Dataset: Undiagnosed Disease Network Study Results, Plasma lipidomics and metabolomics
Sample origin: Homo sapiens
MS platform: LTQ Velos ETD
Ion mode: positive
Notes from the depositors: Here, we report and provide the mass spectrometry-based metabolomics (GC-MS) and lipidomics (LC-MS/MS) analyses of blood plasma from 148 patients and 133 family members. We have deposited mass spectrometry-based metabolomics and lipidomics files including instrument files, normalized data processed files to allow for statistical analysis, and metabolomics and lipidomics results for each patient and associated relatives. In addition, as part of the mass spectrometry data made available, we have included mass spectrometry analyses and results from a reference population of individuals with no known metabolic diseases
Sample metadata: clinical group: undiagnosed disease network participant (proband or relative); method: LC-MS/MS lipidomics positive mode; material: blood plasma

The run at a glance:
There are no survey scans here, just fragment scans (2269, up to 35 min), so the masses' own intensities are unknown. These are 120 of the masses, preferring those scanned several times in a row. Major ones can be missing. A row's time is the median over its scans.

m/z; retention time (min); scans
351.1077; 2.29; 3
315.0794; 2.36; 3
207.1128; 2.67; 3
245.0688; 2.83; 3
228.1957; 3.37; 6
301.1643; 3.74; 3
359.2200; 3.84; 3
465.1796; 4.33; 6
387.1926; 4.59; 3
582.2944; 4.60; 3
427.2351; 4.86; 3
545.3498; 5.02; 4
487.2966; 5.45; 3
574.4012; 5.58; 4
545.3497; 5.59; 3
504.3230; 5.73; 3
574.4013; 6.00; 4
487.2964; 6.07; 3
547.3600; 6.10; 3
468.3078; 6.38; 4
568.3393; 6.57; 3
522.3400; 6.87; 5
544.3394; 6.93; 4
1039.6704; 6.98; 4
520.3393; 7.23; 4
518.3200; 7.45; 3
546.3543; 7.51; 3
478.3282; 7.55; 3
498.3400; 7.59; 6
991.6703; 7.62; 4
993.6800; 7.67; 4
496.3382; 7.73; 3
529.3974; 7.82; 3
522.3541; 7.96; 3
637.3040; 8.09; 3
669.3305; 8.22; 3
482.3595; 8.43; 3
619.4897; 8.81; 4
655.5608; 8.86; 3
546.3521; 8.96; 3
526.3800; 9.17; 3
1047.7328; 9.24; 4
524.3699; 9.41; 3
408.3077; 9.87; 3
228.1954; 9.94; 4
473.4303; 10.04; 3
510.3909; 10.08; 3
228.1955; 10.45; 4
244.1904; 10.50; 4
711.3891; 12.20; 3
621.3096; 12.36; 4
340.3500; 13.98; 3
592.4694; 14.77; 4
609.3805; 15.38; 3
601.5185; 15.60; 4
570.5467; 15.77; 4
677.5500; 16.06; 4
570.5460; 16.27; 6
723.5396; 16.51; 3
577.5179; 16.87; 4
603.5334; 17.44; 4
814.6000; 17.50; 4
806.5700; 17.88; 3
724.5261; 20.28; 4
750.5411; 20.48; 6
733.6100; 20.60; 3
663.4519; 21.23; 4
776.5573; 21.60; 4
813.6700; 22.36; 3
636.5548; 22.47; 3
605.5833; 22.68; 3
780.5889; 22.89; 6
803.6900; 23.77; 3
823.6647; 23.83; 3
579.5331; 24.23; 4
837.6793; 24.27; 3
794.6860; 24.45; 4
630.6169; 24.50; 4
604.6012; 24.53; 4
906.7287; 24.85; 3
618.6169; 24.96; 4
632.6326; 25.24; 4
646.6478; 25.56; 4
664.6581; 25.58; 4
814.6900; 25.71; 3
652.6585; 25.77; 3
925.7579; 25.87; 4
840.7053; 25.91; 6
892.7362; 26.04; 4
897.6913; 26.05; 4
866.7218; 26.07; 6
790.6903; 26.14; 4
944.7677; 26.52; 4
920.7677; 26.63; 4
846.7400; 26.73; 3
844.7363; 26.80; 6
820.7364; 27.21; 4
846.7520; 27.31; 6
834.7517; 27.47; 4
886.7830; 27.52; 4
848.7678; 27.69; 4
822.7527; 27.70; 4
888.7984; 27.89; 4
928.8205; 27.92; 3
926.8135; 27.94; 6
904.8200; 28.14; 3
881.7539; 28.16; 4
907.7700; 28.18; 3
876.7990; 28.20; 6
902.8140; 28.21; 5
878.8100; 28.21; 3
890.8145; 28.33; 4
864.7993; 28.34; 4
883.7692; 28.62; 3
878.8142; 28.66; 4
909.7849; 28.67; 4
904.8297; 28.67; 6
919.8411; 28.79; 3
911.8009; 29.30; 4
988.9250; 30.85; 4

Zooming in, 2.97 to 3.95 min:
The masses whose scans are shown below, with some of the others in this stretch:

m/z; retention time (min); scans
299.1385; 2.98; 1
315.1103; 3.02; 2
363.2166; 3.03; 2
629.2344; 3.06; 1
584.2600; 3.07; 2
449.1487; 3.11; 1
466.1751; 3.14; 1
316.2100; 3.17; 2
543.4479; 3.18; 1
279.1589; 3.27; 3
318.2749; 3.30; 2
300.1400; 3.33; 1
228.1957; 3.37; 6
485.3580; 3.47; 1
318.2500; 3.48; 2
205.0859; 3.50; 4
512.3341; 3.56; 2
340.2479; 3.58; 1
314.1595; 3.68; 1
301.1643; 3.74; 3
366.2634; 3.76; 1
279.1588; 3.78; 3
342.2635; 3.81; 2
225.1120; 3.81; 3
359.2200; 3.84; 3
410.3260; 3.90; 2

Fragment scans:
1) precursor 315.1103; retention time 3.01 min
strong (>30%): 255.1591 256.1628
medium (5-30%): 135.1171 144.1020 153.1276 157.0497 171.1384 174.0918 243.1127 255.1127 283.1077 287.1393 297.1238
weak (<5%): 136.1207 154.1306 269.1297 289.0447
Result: Low-mass fragments fit 171.1384 C10H19O2+, 153.1276 C10H17O+, 144.1020 C7H14NO2+, 135.1171 C10H15+. No confident formula. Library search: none.

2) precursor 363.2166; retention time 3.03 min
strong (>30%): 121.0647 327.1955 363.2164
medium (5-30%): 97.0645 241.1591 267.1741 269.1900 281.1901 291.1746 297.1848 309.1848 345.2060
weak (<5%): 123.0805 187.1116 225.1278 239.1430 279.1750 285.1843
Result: [M+H]+ of Hydrocortisone (C21H30O5); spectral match. CC12CCC(=O)C=C1CCC1C2C(O)CC2(C)C1CCC2(O)C(=O)CO Isomers are not excluded.
Assigned peaks: 97.0645: C6H9O+; 121.0647: C8H9O+; 123.0805: C8H11O+; 187.1116: C13H15O+; 241.1591: C17H21O+; 267.1741: C19H23O+; 269.1900: C19H25O+ (C2H6O4 lost); 279.1750: C20H23O+; 281.1901: C20H25O+; 285.1843: C19H25O2+ (C2H6O3 lost); 291.1746: C21H23O+; 297.1848: C20H25O2+; 309.1848: C21H25O2+ (3 H2O lost); 327.1955: C21H27O3+ (2 H2O lost); 345.2060: C21H29O4+ (H2O lost); 363.2164: precursor

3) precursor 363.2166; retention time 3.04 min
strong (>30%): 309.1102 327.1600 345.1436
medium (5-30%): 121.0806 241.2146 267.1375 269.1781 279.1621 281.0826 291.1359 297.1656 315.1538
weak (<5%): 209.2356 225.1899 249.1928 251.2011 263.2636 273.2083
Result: Ion formula probably C21H31O5+. A better scan would help confirm this. Some main peaks are unassigned, so the spectrum may be mixed.

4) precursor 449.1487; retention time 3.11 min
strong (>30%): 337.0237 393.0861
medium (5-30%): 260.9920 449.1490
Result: Losses from the precursor: C4H8 to 393.0861. Formula candidates: C20H25N4O6S+ 0.10. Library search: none.

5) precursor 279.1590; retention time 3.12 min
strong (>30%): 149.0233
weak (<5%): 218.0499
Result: C16H23O4+; most likely C16H22O4 as [M+H]+. No structure assigned. Class: Benzene and substituted derivatives.
Candidates for C16H22O4 [M+H]+, with the chance of each: Dibutyl phthalate, CCCCOC(=O)c1ccccc1C(=O)OCCCC 0.27; Octyl hydrogen phthalate, CCCCCCCCOC(=O)c1ccccc1C(=O)O 0.05; Diisobutyl phthalate, CC(C)COC(=O)c1ccccc1C(=O)OCC(C)C 0.05; none of these 0.63
Assigned peaks: 149.0233: C8H5O3+

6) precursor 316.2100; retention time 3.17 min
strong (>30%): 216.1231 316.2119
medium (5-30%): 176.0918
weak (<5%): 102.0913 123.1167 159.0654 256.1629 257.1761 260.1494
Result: C16H30NO5+; most likely C16H29NO5 as [M+H]+. No structure assigned.
Candidates for C16H29NO5 [M+H]+, with the chance of each: COC(=O)CCC(=O)OCCN1C(C)(C)CC(O)CC1(C)C 0.37; C=C(CC(=O)OC)OOCCN1C(C)(C)CC(O)CC1(C)C 0.17; none of these 0.46
Assigned peaks: 159.0654: C7H11O4+; 176.0918: C7H14NO4+; 216.1231: C10H18NO4+; 260.1494: C12H22NO5+ (C4H8 lost); 316.2119: precursor

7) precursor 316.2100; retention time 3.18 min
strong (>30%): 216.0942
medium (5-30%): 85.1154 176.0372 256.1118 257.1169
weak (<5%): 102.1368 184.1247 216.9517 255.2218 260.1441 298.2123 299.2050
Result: Ion formula probably C16H30NO5+. A better scan would help confirm this. Some main peaks are unassigned, so the spectrum may be mixed.

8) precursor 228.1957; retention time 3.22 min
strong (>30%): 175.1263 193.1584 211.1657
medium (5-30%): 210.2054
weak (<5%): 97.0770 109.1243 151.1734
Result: Ion formula probably C13H26NO2+.

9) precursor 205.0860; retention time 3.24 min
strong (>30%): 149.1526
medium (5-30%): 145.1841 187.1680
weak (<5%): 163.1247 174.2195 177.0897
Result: Ion formula probably C12H13O3+. A better scan would help confirm this. Some main peaks are unassigned, so the spectrum may be mixed.

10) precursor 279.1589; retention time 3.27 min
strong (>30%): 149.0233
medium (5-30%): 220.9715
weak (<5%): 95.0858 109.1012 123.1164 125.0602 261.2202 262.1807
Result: C16H23O4+; most likely C16H22O4 as [M+H]+. No structure assigned.
Assigned peaks: 95.0858: C7H11+; 149.0233: C8H5O3+

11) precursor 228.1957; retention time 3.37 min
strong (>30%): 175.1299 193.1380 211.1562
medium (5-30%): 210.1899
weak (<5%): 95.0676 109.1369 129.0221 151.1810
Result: The ion is C13H26NO2+. A better scan would help confirm this. Some main peaks are unassigned, so the spectrum may be mixed.

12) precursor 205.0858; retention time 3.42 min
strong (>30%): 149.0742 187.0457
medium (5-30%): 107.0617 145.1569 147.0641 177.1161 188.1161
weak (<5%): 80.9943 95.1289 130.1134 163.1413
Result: Ion formula probably C12H13O3+. A better scan would help confirm this. Some main peaks are unassigned, so the spectrum may be mixed.

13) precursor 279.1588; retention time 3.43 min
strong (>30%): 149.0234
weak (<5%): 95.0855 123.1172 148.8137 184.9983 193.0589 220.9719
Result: [M+H]+ of C16H22O4; a weak lead is Dibutyl phthalate, CCCCOC(=O)c1ccccc1C(=O)OCCCC or something close to it. Class: Benzene and substituted derivatives.
Assigned peaks: 149.0234: C8H5O3+

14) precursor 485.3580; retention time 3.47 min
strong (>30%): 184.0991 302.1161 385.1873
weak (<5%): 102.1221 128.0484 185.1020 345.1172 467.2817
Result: C26H49N2O6+; most likely C26H48N2O6 as [M+H]+. No structure assigned. A better scan would help confirm this.
Candidates for C26H48N2O6 [M+H]+, with the chance of each: CC1(C)CC(OC(=O)CCC(=O)OC2CC(C)(C)N(CCO)C(C)(C)C2)CC(C)(C)N1CCO 0.40; CCON1C(C)(C)CC(OC(=O)CCC(=O)OC2CC(C)(C)N(OCC)C(C)(C)C2)CC1(C)C 0.04; none of these 0.56
Assigned peaks: 184.0991: C12H12N2+•

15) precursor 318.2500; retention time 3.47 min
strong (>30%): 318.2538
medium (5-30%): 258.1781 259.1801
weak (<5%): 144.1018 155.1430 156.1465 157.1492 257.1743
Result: Low-mass fragments fit 155.1430 C10H19O+. No confident formula. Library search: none.

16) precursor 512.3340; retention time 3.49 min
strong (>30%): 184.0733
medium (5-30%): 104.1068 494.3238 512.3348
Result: Tentatively the lipid LPC 16:0;O (C24H50NO8P, [M+H]+).
Assigned peaks: 104.1068: C5H14NO+; 184.0733: C5H15NO4P+; 494.3238: C24H49NO7P+ (H2O lost); 512.3348: precursor

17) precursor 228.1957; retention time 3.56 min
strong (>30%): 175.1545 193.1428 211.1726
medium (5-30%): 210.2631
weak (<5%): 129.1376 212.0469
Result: The ion is C13H26NO2+. A better scan would help confirm this. Some main peaks are unassigned, so the spectrum may be mixed.

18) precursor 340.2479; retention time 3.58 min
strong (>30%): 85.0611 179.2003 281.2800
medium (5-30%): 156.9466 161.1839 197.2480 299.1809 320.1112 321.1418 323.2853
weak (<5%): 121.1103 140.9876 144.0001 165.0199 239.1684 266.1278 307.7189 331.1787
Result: Ion formula probably C19H34NO4+. A better scan would help confirm this. Some main peaks are unassigned, so the spectrum may be mixed.

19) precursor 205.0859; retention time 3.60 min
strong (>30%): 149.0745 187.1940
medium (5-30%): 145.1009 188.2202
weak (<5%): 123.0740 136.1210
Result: Ion formula probably C12H13O3+. A better scan would help confirm this. Some main peaks are unassigned, so the spectrum may be mixed.

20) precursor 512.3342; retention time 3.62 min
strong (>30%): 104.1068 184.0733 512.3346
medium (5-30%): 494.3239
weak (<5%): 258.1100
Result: Tentatively the lipid LPC 16:0;O (C24H50NO8P, [M+H]+).
Assigned peaks: 104.1068: C5H14NO+; 184.0733: C5H15NO4P+; 494.3239: C24H49NO7P+ (H2O lost); 512.3346: precursor

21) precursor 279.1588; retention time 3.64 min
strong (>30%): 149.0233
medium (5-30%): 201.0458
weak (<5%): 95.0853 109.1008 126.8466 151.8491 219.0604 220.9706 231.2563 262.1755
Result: C16H23O4+; most likely C16H22O4 as [M+H]+. No structure assigned.
Assigned peaks: 109.1008: C8H13+; 149.0233: C8H5O3+

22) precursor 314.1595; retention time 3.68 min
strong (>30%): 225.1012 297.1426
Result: The ion is C15H24NO6+. A better scan would help confirm this.

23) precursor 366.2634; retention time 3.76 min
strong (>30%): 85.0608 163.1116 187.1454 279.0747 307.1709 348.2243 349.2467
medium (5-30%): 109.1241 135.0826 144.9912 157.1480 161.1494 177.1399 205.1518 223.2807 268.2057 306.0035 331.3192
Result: Ion formula probably C21H36NO4+. A better scan would help confirm this. Some main peaks are unassigned, so the spectrum may be mixed.

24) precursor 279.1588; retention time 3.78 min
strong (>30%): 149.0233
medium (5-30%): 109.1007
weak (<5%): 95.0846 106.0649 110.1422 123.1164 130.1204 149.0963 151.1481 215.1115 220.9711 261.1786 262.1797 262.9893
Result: [M+H]+ of C16H22O4; a weak lead is Dibutyl phthalate, CCCCOC(=O)c1ccccc1C(=O)OCCCC or something close to it.
Assigned peaks: 95.0846: C7H11+; 109.1007: C8H13+; 149.0233: C8H5O3+

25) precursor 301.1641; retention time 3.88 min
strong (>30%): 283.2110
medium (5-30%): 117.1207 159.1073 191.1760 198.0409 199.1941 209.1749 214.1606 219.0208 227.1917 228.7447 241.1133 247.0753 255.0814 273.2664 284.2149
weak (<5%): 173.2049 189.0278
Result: Ion formula probably C15H25O6+. Another ion of the same compound would help confirm this. Some main peaks are unassigned, so the spectrum may be mixed.

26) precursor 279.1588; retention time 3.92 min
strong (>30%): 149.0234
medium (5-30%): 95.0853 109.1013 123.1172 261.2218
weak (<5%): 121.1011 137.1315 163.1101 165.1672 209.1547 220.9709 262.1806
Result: [M+H]+ of C16H22O4; a weak lead is Dibutyl phthalate, CCCCOC(=O)c1ccccc1C(=O)OCCCC or something close to it. Class: Benzene and substituted derivatives.
Assigned peaks: 95.0853: C7H11+; 109.1013: C8H13+; 123.1172: C9H15+; 149.0234: C8H5O3+

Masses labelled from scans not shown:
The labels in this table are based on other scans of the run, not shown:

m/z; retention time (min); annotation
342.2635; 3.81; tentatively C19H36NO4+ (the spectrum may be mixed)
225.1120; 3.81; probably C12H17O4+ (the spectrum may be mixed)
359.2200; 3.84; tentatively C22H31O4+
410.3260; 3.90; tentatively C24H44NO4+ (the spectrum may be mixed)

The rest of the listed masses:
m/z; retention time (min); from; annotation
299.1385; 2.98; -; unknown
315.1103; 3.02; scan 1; unknown
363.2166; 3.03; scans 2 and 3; putatively Hydrocortisone, C21H30O5 [M+H]+
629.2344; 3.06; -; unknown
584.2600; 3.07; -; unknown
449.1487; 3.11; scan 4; unknown
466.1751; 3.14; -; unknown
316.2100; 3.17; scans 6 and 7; probably C16H29NO5 [M+H]+
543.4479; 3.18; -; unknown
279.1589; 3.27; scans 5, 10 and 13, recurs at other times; tentatively Dibutyl phthalate or an isomer, C16H22O4 [M+H]+, usually a lab contaminant (perhaps background, or a peak's tail)
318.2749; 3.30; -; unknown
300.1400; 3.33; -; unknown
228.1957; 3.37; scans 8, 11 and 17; tentatively C13H26NO2+
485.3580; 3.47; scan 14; probably C26H48N2O6 [M+H]+
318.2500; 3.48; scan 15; unknown
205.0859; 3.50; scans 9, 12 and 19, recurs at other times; tentatively C12H13O3+ (the spectrum may be mixed) (perhaps background, or a peak's tail)
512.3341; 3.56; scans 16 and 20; tentatively LPC 16:0;O, C24H50NO8P [M+H]+
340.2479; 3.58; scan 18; tentatively C19H34NO4+ (the spectrum may be mixed)
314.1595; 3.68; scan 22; probably C15H24NO6+
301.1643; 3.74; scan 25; tentatively C15H25O6+ (the spectrum may be mixed)
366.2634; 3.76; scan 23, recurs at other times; tentatively C21H36NO4+ (the spectrum may be mixed) (perhaps background, or a peak's tail)
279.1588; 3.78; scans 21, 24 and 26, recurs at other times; tentatively Dibutyl phthalate or an isomer, C16H22O4 [M+H]+, usually a lab contaminant (perhaps background, or a peak's tail)